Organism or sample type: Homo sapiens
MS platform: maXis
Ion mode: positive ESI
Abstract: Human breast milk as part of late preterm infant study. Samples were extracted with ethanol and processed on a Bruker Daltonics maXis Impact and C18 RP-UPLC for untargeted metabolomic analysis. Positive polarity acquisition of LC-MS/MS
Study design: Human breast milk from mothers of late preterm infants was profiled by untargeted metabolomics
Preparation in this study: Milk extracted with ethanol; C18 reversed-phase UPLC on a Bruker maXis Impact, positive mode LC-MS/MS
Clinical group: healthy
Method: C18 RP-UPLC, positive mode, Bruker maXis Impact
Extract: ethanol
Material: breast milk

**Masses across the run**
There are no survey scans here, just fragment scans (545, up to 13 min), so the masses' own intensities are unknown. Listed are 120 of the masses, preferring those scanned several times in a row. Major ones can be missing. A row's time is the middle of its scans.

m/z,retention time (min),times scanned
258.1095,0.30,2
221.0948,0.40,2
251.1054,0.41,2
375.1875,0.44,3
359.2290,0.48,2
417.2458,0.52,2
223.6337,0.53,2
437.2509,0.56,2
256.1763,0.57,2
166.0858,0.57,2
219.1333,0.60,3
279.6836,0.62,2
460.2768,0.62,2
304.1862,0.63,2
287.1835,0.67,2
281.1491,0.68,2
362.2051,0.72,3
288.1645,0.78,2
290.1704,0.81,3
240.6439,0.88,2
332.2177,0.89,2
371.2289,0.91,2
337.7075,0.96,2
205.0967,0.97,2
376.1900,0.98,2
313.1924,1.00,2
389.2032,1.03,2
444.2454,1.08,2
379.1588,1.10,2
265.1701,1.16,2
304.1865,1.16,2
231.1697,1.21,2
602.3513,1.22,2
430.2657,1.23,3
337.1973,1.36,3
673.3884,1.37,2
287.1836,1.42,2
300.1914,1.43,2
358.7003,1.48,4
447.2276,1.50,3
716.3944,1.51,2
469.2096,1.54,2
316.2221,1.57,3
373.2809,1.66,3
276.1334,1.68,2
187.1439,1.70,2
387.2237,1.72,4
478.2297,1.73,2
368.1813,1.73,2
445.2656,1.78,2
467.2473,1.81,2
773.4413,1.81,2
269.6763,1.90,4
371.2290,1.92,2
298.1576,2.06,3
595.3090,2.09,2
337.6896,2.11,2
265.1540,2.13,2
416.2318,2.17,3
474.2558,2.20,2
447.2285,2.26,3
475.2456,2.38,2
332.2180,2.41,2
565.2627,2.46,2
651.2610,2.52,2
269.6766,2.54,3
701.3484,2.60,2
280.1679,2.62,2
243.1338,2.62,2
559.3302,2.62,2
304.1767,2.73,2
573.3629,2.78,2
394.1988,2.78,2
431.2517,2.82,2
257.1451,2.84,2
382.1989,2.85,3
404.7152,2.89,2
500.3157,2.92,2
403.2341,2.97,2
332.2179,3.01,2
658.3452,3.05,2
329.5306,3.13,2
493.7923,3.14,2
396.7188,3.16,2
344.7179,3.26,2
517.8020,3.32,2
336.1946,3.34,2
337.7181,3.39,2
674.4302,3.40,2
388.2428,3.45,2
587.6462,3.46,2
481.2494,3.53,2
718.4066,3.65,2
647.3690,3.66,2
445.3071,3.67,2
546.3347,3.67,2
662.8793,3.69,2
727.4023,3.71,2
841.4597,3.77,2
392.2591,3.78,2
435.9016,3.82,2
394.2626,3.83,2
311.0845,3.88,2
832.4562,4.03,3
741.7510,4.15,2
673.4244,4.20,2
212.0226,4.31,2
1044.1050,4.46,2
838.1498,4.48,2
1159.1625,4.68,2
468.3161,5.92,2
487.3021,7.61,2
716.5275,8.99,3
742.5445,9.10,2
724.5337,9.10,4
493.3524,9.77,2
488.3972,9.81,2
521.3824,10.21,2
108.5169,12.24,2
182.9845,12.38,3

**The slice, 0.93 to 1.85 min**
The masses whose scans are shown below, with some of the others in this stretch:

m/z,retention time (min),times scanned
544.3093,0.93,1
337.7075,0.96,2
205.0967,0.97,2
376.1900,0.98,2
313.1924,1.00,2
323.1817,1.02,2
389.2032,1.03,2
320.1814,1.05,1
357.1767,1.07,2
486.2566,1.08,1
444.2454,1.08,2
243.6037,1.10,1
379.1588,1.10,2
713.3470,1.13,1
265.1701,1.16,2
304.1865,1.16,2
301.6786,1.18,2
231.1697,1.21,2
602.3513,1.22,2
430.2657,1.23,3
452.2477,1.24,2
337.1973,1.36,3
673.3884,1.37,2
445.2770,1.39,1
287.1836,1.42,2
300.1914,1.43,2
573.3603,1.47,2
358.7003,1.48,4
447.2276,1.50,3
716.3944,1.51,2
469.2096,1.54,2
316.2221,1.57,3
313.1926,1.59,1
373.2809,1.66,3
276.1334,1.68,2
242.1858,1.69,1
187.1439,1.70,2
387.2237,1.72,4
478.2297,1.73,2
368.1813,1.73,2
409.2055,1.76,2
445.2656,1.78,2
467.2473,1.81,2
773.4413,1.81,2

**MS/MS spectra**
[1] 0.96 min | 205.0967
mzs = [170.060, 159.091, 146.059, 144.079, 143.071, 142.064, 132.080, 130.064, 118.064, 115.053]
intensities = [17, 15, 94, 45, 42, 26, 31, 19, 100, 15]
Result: [M+H]+, C11H12N2O2, NC(Cc1c[nH]c2ccccc12)C(=O)O, Tryptophan [level 2]. (Indoles and derivatives).
Peaks: 170.060 C11H8NO+ (loss of H2O + NH3) | 159.091 C10H11N2+ tryptophan immonium | 146.059 C9H8NO+ (loss of C2H5NO) | 144.079 C10H10N+ (loss of CH3NO2) | 142.064 C10H8N+ (loss of CH5NO2) | 132.080 C9H10N+ from *Cc1c[nH]c2ccccc12 | 130.064 C9H8N+ indolylmethyl (quinolinium) | 118.064 C8H8N+ from *c1c[nH]c2ccccc12 | 115.053 C9H7+ (loss of C2H6N2O2)

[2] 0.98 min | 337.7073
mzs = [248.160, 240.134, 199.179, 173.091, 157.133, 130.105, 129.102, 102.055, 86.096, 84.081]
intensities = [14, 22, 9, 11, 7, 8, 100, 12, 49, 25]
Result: Low-mass fragments fit 102.055 C4H8NO2+, 86.096 C5H12N+, 84.081 C5H10N+. Possible markers: 86.096 (leucine or isoleucine immonium), 84.081 (lysine or pipecolate immonium). Formula: undetermined. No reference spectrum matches.

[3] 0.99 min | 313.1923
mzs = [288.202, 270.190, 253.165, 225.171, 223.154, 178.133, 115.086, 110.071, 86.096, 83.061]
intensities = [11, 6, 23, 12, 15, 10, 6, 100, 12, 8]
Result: Low-mass fragments fit 115.086 C5H11N2O+, 86.096 C5H12N+, 83.061 C4H7N2+. Formula: undetermined. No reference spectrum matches.

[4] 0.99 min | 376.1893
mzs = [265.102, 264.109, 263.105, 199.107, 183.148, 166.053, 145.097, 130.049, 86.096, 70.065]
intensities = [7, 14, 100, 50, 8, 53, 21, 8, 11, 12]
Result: Likely formula C16H29N3O5S ([M+H]+, ion C16H30N3O5S+). Confidence 0.99. Class: Polypeptides.
Possible structures for C16H29N3O5S [M+H]+ (probability): CCC(C)C(N)C(=O)N1CCCC1C(=O)NC(CCS(C)=O)C(=O)O (in silico) 0.14 | CC(C)CC(N)C(=O)N1CCCC1C(=O)NC(CCS(C)=O)C(=O)O (in silico) 0.06 | none of these 0.80
Peaks: 263.105 C10H19N2O4S+ | 199.107 C9H15N2O3+ | 183.148 C10H19N2O+ | 166.053 C5H12NO3S+ | 145.097 C6H13N2O2+ | 130.049 C5H8NO3+ | 86.096 C5H12N+ | 70.065 C4H8N+

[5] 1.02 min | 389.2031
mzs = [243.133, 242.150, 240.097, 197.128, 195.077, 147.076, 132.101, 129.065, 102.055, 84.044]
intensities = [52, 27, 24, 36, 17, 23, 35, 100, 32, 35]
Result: [M+H]+ of C16H28N4O7; a weak lead is Glu-Gln-Leu, CC(C)CC(NC(=O)C(CCC(N)=O)NC(=O)C(N)CCC(=O)O)C(=O)O or something close to it. Confidence 0.51. Class: Carboxylic acids and derivatives.
Possible structures for C16H28N4O7 [M+H]+ (probability): Glu-Gln-Leu, CC(C)CC(NC(=O)C(CCC(N)=O)NC(=O)C(N)CCC(=O)O)C(=O)O 0.24 | Glu-Gln-Ile, CCC(C)C(NC(=O)C(CCC(N)=O)NC(=O)C(N)CCC(=O)O)C(=O)O 0.06 | Gln-Glu-Leu, CC(C)CC(NC(=O)C(CCC(=O)O)NC(=O)C(N)CCC(N)=O)C(=O)O 0.03 | none of these 0.67
Peaks: 243.133 C11H19N2O4+ | 242.150 C11H20N3O3+ | 240.097 C10H14N3O4+ | 197.128 C10H17N2O2+ | 195.077 C9H11N2O3+ | 147.076 C5H11N2O3+ | 132.101 C6H14NO2+ | 129.065 C5H9N2O2+ | 102.055 C4H8NO2+ | 84.044 C4H6NO+

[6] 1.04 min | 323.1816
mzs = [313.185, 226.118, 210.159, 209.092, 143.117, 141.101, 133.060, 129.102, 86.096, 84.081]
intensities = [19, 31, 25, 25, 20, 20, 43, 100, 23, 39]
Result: Losses from the precursor: C6H12O6 to 143.117. Low-mass fragments fit 86.096 C5H12N+, 84.081 C5H10N+. Possible markers: 86.096 (leucine or isoleucine immonium), 84.081 (lysine or pipecolate immonium). Formula: undetermined. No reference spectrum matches.

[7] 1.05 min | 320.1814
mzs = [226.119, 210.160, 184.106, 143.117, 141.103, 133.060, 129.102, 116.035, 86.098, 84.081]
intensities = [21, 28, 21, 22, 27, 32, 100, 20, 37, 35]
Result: Best ion formula, uncertain: C13H26N3O6+. This spectrum alone may not be enough to confirm it. Confidence 0.58.
Peaks: 226.119 C12H18O4+• | 210.160 C11H20N3O+ | 143.117 C7H15N2O+ | 133.060 C4H9N2O3+ | 116.035 C4H6NO3+ | 84.081 C5H10N+

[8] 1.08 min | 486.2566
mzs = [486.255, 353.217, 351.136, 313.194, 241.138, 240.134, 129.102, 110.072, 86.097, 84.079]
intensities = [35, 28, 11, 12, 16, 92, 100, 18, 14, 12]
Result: Low-mass fragments fit 86.097 C5H12N+. Formula: undetermined. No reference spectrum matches.

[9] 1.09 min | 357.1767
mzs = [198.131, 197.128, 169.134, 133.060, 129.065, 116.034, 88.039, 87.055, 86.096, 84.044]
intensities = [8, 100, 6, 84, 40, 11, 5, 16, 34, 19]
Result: Likely formula C15H24N4O6 ([M+H]+, ion C15H25N4O6+). Confidence 0.98.
Possible structures for C15H24N4O6 [M+H]+ (probability): CCC(C)C(NC(=O)C1CCC(=O)N1)C(=O)NC(CC(N)=O)C(=O)O (in silico) 0.16 | CC(C)CC(NC(=O)C1CCC(=O)N1)C(=O)NC(CC(N)=O)C(=O)O (in silico) 0.04 | none of these 0.80
Peaks: 197.128 C10H17N2O2+ | 133.060 C4H9N2O3+ | 129.065 C5H9N2O2+ | 116.034 C4H6NO3+ | 88.039 C3H6NO2+ | 87.055 C3H7N2O+ | 86.096 C5H12N+ | 84.044 C4H6NO+

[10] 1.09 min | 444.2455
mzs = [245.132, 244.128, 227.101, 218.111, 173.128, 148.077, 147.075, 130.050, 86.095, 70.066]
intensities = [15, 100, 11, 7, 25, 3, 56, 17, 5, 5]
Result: Likely formula C19H33N5O7 ([M+H]+, ion C19H34N5O7+). Confidence 0.99.
Possible structures for C19H33N5O7 [M+H]+ (probability): CCC(C)C(NC(=O)C(N)CO)C(=O)N1CCCC1C(=O)NC(CCC(N)=O)C(=O)O (in silico) 0.13 | CC(C)CC(NC(=O)C(N)CO)C(=O)N1CCCC1C(=O)NC(CCC(N)=O)C(=O)O (in silico) 0.06 | none of these 0.81
Peaks: 244.128 C10H18N3O4+ | 218.111 C8H16N3O4+ | 173.128 C8H17N2O2+ | 147.075 C5H11N2O3+ | 130.050 C5H8NO3+ | 86.095 C5H12N+ | 70.066 C4H8N+

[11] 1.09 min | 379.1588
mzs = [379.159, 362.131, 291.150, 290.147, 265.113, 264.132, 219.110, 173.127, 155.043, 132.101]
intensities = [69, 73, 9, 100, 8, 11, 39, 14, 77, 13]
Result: Elutes with scan 9, and the two masses fit one molecule, C15H24N4O6, as [M+H]+ there and [M+Na]+ here. The ion is then C15H24N4NaO6+.
Peaks: 379.159 precursor | 362.131 C15H21N3NaO6+ (loss of NH3) | 290.147 C13H21N3NaO3+ (loss of C2H3NO3) | 219.110 C10H16N2NaO2+ | 173.127 C8H17N2O2+ | 155.043 C4H8N2NaO3+ | 132.101 C6H14NO2+

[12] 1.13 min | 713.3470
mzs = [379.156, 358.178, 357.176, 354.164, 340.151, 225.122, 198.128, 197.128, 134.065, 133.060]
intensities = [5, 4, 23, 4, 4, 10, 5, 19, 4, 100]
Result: Appears at about the same time as scan 9, and together they fit one molecule, C15H24N4O6, as [M+H]+ there and [2M+H]+ here. The ion is then C30H49N8O12+.
Peaks: 225.122 C11H17N2O3+ | 198.128 C14H16N+ | 197.128 C10H17N2O2+ | 133.060 C4H9N2O3+

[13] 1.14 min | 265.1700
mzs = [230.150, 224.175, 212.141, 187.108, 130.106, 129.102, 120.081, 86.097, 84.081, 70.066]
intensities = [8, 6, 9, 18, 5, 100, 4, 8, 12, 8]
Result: Low-mass fragments fit 86.097 C5H12N+, 84.081 C5H10N+, 70.066 C4H8N+. Formula: undetermined. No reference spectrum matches.

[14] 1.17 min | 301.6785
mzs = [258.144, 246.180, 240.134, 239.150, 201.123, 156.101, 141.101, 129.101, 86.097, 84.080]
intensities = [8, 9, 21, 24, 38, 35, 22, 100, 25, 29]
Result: Low-mass fragments fit 86.097 C5H12N+, 84.080 C5H10N+. Possible markers: 86.097 (leucine or isoleucine immonium), 84.080 (lysine or pipecolate immonium). Formula: undetermined. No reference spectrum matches.

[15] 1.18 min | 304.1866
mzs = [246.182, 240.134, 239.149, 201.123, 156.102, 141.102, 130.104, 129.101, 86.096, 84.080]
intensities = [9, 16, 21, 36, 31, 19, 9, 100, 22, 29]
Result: Best ion formula, uncertain: C13H26N3O5+. Confidence 0.53.
Peaks: 240.134 C11H18N3O3+ | 201.123 C9H17N2O3+ | 156.102 C8H14NO2+ | 141.102 C7H13N2O+ | 86.096 C5H12N+ | 84.080 C5H10N+

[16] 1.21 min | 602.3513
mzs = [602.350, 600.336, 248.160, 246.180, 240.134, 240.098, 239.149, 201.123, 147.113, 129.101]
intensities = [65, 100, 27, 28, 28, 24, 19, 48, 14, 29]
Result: Likely formula C26H47N7O9 ([M+H]+, ion C26H48N7O9+). Confidence 0.81.
Possible structures for C26H47N7O9 [M+H]+ (probability): CCC(C)C(NC(=O)C(N)CC(=O)O)C(=O)NC(CCC(N)=O)C(=O)NC(CCCCN)C(=O)NC(C(=O)O)C(C)C (in silico) 0.10 | CC(C)CC(NC(=O)C(N)CC(=O)O)C(=O)NC(CCC(N)=O)C(=O)NC(CCCCN)C(=O)NC(C(=O)O)C(C)C (in silico) 0.03 | none of these 0.87
Peaks: 602.350 precursor | 246.180 C11H24N3O3+ | 240.134 C11H18N3O3+ | 201.123 C9H17N2O3+ | 147.113 C6H15N2O2+

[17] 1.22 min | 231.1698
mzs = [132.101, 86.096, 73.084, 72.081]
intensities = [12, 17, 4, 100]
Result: Likely formula C11H22N2O3 ([M+H]+, ion C11H23N2O3+). Confidence 1.00. Class: Carboxylic acids and derivatives.
Possible structures for C11H22N2O3 [M+H]+ (probability): Valylleucine, CC(C)CC(NC(=O)C(N)C(C)C)C(=O)O 0.08 | ValylIsoleucine, CCC(C)C(NC(=O)C(N)C(C)C)C(=O)O 0.05 | none of these 0.87
Peaks: 132.101 C6H14NO2+ (loss of C5H9NO) | 86.096 C5H12N+ | 72.081 C4H10N+

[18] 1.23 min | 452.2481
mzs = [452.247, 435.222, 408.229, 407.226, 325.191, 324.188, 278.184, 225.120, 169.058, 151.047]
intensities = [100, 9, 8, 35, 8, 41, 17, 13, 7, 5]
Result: Likely formula C19H35N5O6 ([M+Na]+, ion C19H35N5NaO6+). Confidence 0.99.
Peaks: 452.247 precursor | 435.222 C19H32N4NaO6+ (loss of NH3) | 407.226 C18H32N4NaO5+ (loss of CH3NO) | 169.058 C5H10N2NaO3+ | 151.047 C5H8N2NaO2+

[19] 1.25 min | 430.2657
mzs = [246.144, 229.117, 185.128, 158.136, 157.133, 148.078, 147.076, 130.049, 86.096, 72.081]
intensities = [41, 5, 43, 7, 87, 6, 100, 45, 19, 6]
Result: Appears at about the same time as scan 18, and together they fit one molecule, C19H35N5O6, as [M+Na]+ there and [M+H]+ here. So this ion is probably C19H36N5O6+.
Possible structures for C19H35N5O6 [M+H]+ (probability): CCC(C)C(NC(=O)C(C)N)C(=O)NC(C(=O)NC(CCC(N)=O)C(=O)O)C(C)C (in silico) 0.06 | CC(C)CC(NC(=O)C(C)N)C(=O)NC(C(=O)NC(CCC(N)=O)C(=O)O)C(C)C (in silico) 0.04 | none of these 0.90
Peaks: 246.144 C10H20N3O4+ | 229.117 C10H17N2O4+ | 185.128 C9H17N2O2+ | 157.133 C8H17N2O+ | 147.076 C5H11N2O3+ | 130.049 C5H8NO3+ | 86.096 C5H12N+ | 72.081 C4H10N+

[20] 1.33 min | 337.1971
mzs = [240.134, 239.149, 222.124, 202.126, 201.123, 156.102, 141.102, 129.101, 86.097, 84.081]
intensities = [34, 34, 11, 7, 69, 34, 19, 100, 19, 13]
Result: Low-mass fragments fit 156.102 C8H14NO2+, 141.102 C7H13N2O+, 86.097 C5H12N+, 84.081 C5H10N+. Possible markers: 86.097 (leucine or isoleucine immonium). Formula: undetermined. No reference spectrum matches.

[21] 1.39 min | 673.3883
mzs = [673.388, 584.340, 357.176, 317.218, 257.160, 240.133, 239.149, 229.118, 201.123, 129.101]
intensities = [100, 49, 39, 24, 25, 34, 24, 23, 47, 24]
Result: Likely formula C29H52N8O10 ([M+H]+, ion C29H53N8O10+). Confidence 0.99. Class: Carboxylic acids and derivatives.
Peaks: 673.388 precursor | 584.340 C26H46N7O8+ (loss of C3H7NO2) | 257.160 C11H21N4O3+ | 240.133 C11H18N3O3+ | 201.123 C9H17N2O3+

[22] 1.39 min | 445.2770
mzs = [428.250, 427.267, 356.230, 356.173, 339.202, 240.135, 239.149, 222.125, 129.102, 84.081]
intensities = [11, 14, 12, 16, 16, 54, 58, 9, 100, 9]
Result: Losses from the precursor: NH3 to 428.250, H2O to 427.267. Low-mass fragments fit 84.081 C5H10N+. Tentative formulas, best first: C22H38N4NaO4+ 0.18. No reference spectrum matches.

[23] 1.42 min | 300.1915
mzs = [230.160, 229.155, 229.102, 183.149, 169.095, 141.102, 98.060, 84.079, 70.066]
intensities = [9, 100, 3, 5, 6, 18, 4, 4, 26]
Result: Likely formula C14H25N3O4 ([M+H]+, ion C14H26N3O4+). Confidence 0.96.
Possible structures for C14H25N3O4 [M+H]+ (probability): Ala-Pro-Ile, CCC(C)C(NC(=O)C1CCCN1C(=O)C(C)N)C(=O)O 0.48 | Ala-Pro-Leu, CC(C)CC(NC(=O)C1CCCN1C(=O)C(C)N)C(=O)O 0.12 | none of these 0.40
Peaks: 229.155 C11H21N2O3+ (loss of C3H5NO) | 183.149 C10H19N2O+ | 141.102 C7H13N2O+ | 70.066 C4H8N+

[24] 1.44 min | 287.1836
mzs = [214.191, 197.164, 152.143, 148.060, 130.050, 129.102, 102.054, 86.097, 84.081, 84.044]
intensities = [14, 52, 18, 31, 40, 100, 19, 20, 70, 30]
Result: Low-mass fragments fit 152.143 C10H18N+, 86.097 C5H12N+, 84.081 C5H10N+, 84.044 C4H6NO+. Possible markers: 86.097 (leucine or isoleucine immonium), 84.081 (lysine or pipecolate immonium), 84.044 (glutamate or glutamine fragment). Formula: undetermined. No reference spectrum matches.

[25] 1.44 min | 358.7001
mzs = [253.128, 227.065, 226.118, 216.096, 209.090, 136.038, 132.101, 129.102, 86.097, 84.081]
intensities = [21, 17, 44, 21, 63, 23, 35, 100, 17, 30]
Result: Low-mass fragments fit 84.081 C5H10N+. Possible markers: 84.081 (lysine or pipecolate immonium). Formula: undetermined. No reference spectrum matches.

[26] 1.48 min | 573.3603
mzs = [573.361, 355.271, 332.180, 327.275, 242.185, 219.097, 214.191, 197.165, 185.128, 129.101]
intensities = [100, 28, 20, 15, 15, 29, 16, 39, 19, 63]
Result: Likely formula C26H48N6O8 ([M+H]+, ion C26H49N6O8+). Confidence 1.00.
Peaks: 573.361 precursor | 332.180 C14H26N3O6+ | 327.275 C17H35N4O2+ | 242.185 C12H24N3O2+ | 214.191 C11H24N3O+ | 197.165 C11H21N2O+ | 185.128 C9H17N2O2+

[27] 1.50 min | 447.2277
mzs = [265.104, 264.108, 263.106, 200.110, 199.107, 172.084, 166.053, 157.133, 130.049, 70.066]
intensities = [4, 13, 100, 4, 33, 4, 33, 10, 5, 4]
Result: Reads as magnesium adduct ion (MgC15H36N4O8Na+). Confidence 0.65.

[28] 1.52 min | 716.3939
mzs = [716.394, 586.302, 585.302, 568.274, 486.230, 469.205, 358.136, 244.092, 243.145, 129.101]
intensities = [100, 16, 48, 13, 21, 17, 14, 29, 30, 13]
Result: Likely formula C30H53N9O11 ([M+H]+, ion C30H54N9O11+). Confidence 0.95.
Peaks: 716.394 precursor | 586.302 C24H42N8O9+• | 243.145 C10H19N4O3+

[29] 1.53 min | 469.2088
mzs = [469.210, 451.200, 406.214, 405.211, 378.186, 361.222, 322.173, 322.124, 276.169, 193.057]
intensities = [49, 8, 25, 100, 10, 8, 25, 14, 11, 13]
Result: Likely formula C19H34N4O6S ([M+Na]+, ion C19H34N4NaO6S+).

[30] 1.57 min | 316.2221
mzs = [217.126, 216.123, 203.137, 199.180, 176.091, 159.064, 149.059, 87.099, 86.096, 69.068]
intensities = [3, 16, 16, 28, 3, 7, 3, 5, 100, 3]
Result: Likely formula C15H29N3O4 ([M+H]+, ion C15H30N3O4+). Confidence 0.96. Class: Polypeptides.
Possible structures for C15H29N3O4 [M+H]+ (probability): Ile-Ile-Ala, CCC(C)C(N)C(=O)NC(C(=O)NC(C)C(=O)O)C(C)CC 0.08 | Leu-Leu-Ala, CC(C)CC(N)C(=O)NC(CC(C)C)C(=O)NC(C)C(=O)O 0.06 | Ile-Leu-Ala, CCC(C)C(N)C(=O)NC(CC(C)C)C(=O)NC(C)C(=O)O 0.06 | Leu-Ile-Ala, CCC(C)C(NC(=O)C(N)CC(C)C)C(=O)NC(C)C(=O)O 0.05 | none of these 0.75
Peaks: 216.123 C10H18NO4+ | 203.137 C9H19N2O3+ | 199.180 C11H23N2O+ | 159.064 C7H11O4+ | 86.096 C5H12N+

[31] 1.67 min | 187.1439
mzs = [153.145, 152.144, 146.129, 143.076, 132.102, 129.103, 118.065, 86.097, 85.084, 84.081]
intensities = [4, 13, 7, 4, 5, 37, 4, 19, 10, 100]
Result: Likely formula C9H18N2O2 ([M+H]+, ion C9H19N2O2+). Confidence 0.78.
Peaks: 132.102 C6H14NO2+ (loss of C3H5N) | 86.097 C5H12N+ | 84.081 C5H10N+

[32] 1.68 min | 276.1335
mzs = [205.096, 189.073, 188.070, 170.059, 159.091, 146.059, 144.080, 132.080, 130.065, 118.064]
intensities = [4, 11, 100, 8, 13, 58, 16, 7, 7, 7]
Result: [M+H]+ of C14H17N3O3; probably Alanyl-tryptophan, CC(N)C(=O)NC(Cc1c[nH]c2ccccc12)C(=O)O or a near isomer. Confidence 0.71. Class: Carboxylic acids and derivatives.
Peaks: 205.096 C11H13N2O2+ (loss of C3H5NO) | 188.070 C11H10NO2+ (loss of C3H8N2O) | 170.059 C11H8NO+ | 159.091 C10H11N2+ | 146.059 C9H8NO+ | 144.080 C10H10N+ | 132.080 C9H10N+ | 130.065 C9H8N+ | 118.064 C8H8N+

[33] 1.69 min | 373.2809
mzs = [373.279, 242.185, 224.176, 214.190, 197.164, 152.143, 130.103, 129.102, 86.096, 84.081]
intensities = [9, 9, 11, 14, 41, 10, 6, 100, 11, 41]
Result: Appears at about the same time as scan 31, and together they fit one molecule, C9H18N2O2, as [M+H]+ there and [2M+H]+ here. Going by this scan only: [M+H]+ of C18H36N4O4; a weak lead is Leu-Lys-Leu, CC(C)CC(N)C(=O)NC(CCCCN)C(=O)NC(CC(C)C)C(=O)O or something close to it. Confidence 0.52. Class: Polypeptides.
Peaks: 373.279 precursor | 242.185 C12H24N3O2+ | 214.190 C11H24N3O+ | 197.164 C11H21N2O+ | 152.143 C10H18N+ | 86.096 C5H12N+ | 84.081 C5H10N+

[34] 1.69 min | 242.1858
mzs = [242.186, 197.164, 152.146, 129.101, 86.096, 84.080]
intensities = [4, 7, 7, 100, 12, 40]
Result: Likely formula C12H23N3O2 ([M+H]+, ion C12H24N3O2+). Confidence 0.76. Class: Carboxylic acids and derivatives.
Peaks: 242.186 precursor | 197.164 C11H21N2O+ (loss of CH3NO) | 86.096 C5H12N+ | 84.080 C5H10N+

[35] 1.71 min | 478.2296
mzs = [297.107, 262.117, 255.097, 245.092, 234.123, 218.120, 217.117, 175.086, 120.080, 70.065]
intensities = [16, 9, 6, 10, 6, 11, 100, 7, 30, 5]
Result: Likely formula C22H31N5O7 ([M+H]+, ion C22H32N5O7+). Confidence 1.00. Class: Polypeptides.
Possible structures for C22H31N5O7 [M+H]+ (probability): CC(O)C(NC(=O)C1CCCN1C(=O)C(CC(N)=O)NC(=O)C(N)Cc1ccccc1)C(=O)O (in silico) 0.20 | none of these 0.80
Peaks: 297.107 C13H17N2O6+ | 262.117 C13H16N3O3+ | 255.097 C11H15N2O5+ | 245.092 C13H13N2O3+ | 234.123 C12H16N3O2+ | 217.117 C9H17N2O4+ | 175.086 C10H11N2O+ | 120.080 C8H10N+ | 70.065 C4H8N+

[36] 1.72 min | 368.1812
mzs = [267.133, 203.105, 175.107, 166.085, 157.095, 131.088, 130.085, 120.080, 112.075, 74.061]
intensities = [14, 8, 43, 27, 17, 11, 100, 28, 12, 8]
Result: [M+H]+ of C17H25N3O6; a weak lead is Thr-Thr-Phe, CC(O)C(N)C(=O)NC(C(=O)NC(Cc1ccccc1)C(=O)O)C(C)O or something close to it. Confidence 0.62. Class: Polypeptides.
Peaks: 267.133 C13H19N2O4+ | 203.105 C13H15O2+ | 175.107 C7H15N2O3+ | 166.085 C9H12NO2+ | 130.085 C6H12NO2+ | 120.080 C8H10N+ | 112.075 C6H10NO+ | 74.061 C3H8NO+

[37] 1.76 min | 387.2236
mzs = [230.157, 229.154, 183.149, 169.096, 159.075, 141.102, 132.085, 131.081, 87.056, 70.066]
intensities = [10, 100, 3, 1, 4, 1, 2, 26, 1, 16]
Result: Likely formula C17H30N4O6 ([M+H]+, ion C17H31N4O6+). Confidence 1.00. Class: Polypeptides.
Possible structures for C17H30N4O6 [M+H]+ (probability): CC(C)CC(NC(=O)C1CCCN1C(=O)C(C)NC(=O)C(N)CO)C(=O)O (in silico) 0.05 | CCC(C)C(NC(=O)C1CCCN1C(=O)C(C)NC(=O)C(N)CO)C(=O)O (in silico) 0.05 | none of these 0.90
Peaks: 229.154 C11H21N2O3+ | 159.075 C6H11N2O3+ | 131.081 C5H11N2O2+ | 70.066 C4H8N+

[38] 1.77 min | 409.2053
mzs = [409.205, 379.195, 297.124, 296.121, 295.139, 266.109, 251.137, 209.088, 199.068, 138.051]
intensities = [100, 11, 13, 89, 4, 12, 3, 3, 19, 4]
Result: Elutes with scan 37, and together they fit one molecule, C17H30N4O6, as [M+H]+ there and [M+Na]+ here. That would make the ion C17H30N4NaO6+.
Possible structures for C17H30N4O6 [M+Na]+ (probability): CC(C)CC(NC(=O)C1CCCN1C(=O)C(C)NC(=O)C(N)CO)C(=O)O (in silico) 0.11 | CCC(C)C(NC(=O)C1CCCN1C(=O)C(C)NC(=O)C(N)CO)C(=O)O (in silico) 0.10 | none of these 0.79
Peaks: 409.205 precursor | 379.195 C16H28N4NaO5+ (loss of CH2O) | 266.109 C10H17N3NaO4+

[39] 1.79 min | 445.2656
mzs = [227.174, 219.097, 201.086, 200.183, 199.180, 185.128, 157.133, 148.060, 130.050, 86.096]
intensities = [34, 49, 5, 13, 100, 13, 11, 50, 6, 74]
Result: Likely formula C20H36N4O7 ([M+H]+, ion C20H37N4O7+). Confidence 1.00.
Peaks: 227.174 C12H23N2O2+ | 219.097 C8H15N2O5+ | 201.086 C8H13N2O4+ | 199.180 C11H23N2O+ | 185.128 C9H17N2O2+ | 157.133 C8H17N2O+ | 148.060 C5H10NO4+ | 130.050 C5H8NO3+ | 86.096 C5H12N+

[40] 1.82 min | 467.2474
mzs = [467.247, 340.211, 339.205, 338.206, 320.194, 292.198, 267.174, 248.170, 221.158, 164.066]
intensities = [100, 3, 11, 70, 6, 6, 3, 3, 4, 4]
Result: Comes out with scan 39, and together they fit one molecule, C20H36N4O7, as [M+H]+ there and [M+Na]+ here. The ion is then C20H36N4NaO7+.
Peaks: 467.247 precursor | 338.206 C17H28N3O4+ | 292.198 C14H27N3NaO2+ | 164.066 C4H10N3O4+

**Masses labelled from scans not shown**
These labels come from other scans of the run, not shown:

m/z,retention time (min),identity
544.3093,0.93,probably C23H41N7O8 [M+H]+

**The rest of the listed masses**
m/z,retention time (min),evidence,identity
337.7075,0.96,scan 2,not assigned
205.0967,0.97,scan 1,"putatively Tryptophan, C11H12N2O2 [M+H]+"
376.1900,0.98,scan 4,probably C16H29N3O5S [M+H]+
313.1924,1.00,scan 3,not assigned
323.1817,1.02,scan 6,not assigned
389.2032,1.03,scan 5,"tentatively Glu-Gln-Leu or an isomer, C16H28N4O7 [M+H]+"
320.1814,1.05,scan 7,tentatively C13H26N3O6+
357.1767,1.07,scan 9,probably C15H24N4O6 [M+H]+
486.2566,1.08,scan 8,not assigned
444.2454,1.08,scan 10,probably C19H33N5O7 [M+H]+
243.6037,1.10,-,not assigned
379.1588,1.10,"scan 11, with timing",probably [M+Na]+ of the molecule that gives 357.1767 (C15H24N4O6)
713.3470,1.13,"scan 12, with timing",probably [2M+H]+ of the molecule that gives 357.1767 (C15H24N4O6)
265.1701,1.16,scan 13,not assigned
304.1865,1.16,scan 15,tentatively C13H26N3O5+
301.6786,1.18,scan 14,not assigned
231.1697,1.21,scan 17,probably C11H22N2O3 [M+H]+
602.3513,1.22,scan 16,probably C26H47N7O9 [M+H]+
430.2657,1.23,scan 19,probably C19H35N5O6 [M+H]+
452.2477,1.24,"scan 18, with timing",probably [M+Na]+ of the molecule that gives 430.2657 (C19H35N5O6)
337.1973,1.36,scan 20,not assigned
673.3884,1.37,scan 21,probably C29H52N8O10 [M+H]+
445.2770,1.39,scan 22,not assigned
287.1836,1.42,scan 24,not assigned
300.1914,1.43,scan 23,probably C14H25N3O4 [M+H]+
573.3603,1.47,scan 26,probably C26H48N6O8 [M+H]+
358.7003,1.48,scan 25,not assigned
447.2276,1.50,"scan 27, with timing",probably [M+H]+ of the molecule that gives 469.2096 (C19H34N4O6S)
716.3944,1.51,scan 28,probably C30H53N9O11 [M+H]+
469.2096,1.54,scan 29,probably C19H34N4O6S [M+Na]+
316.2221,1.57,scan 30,probably C15H29N3O4 [M+H]+
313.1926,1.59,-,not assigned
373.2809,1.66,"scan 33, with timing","tentatively Leu-Lys-Leu or an isomer, C18H36N4O4 [M+H]+, though it may just be [2M+H]+ of the molecule that gives 187.1439 (C9H18N2O2)"
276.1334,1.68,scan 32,"likely Alanyl-tryptophan or an isomer, C14H17N3O3 [M+H]+"
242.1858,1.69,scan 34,probably C12H23N3O2 [M+H]+
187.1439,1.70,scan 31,probably C9H18N2O2 [M+H]+
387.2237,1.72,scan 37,probably C17H30N4O6 [M+H]+
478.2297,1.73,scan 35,probably C22H31N5O7 [M+H]+
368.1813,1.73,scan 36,"tentatively Thr-Thr-Phe or an isomer, C17H25N3O6 [M+H]+"
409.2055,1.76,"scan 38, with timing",probably [M+Na]+ of the molecule that gives 387.2237 (C17H30N4O6)
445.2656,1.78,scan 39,probably C20H36N4O7 [M+H]+
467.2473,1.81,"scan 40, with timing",probably [M+Na]+ of the molecule that gives 445.2656 (C20H36N4O7)
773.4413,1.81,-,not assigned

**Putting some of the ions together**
- At 1.07 min, 3 masses probably come from one molecule, C15H24N4O6: 357.1767 [M+H]+, 379.1588 [M+Na]+ and 713.3470 [2M+H]+.
- At 1.23 min, 2 masses probably come from one molecule, C19H35N5O6: 430.2657 [M+H]+ and 452.2477 [M+Na]+.
- At 1.54 min, 2 masses probably come from one molecule, C19H34N4O6S: 469.2096 [M+Na]+ and 447.2276 [M+H]+.
- At 1.72 min, 2 masses probably come from one molecule, C17H30N4O6: 387.2237 [M+H]+ and 409.2055 [M+Na]+.
- At 1.78 min, 2 masses probably come from one molecule, C20H36N4O7: 445.2656 [M+H]+ and 467.2473 [M+Na]+.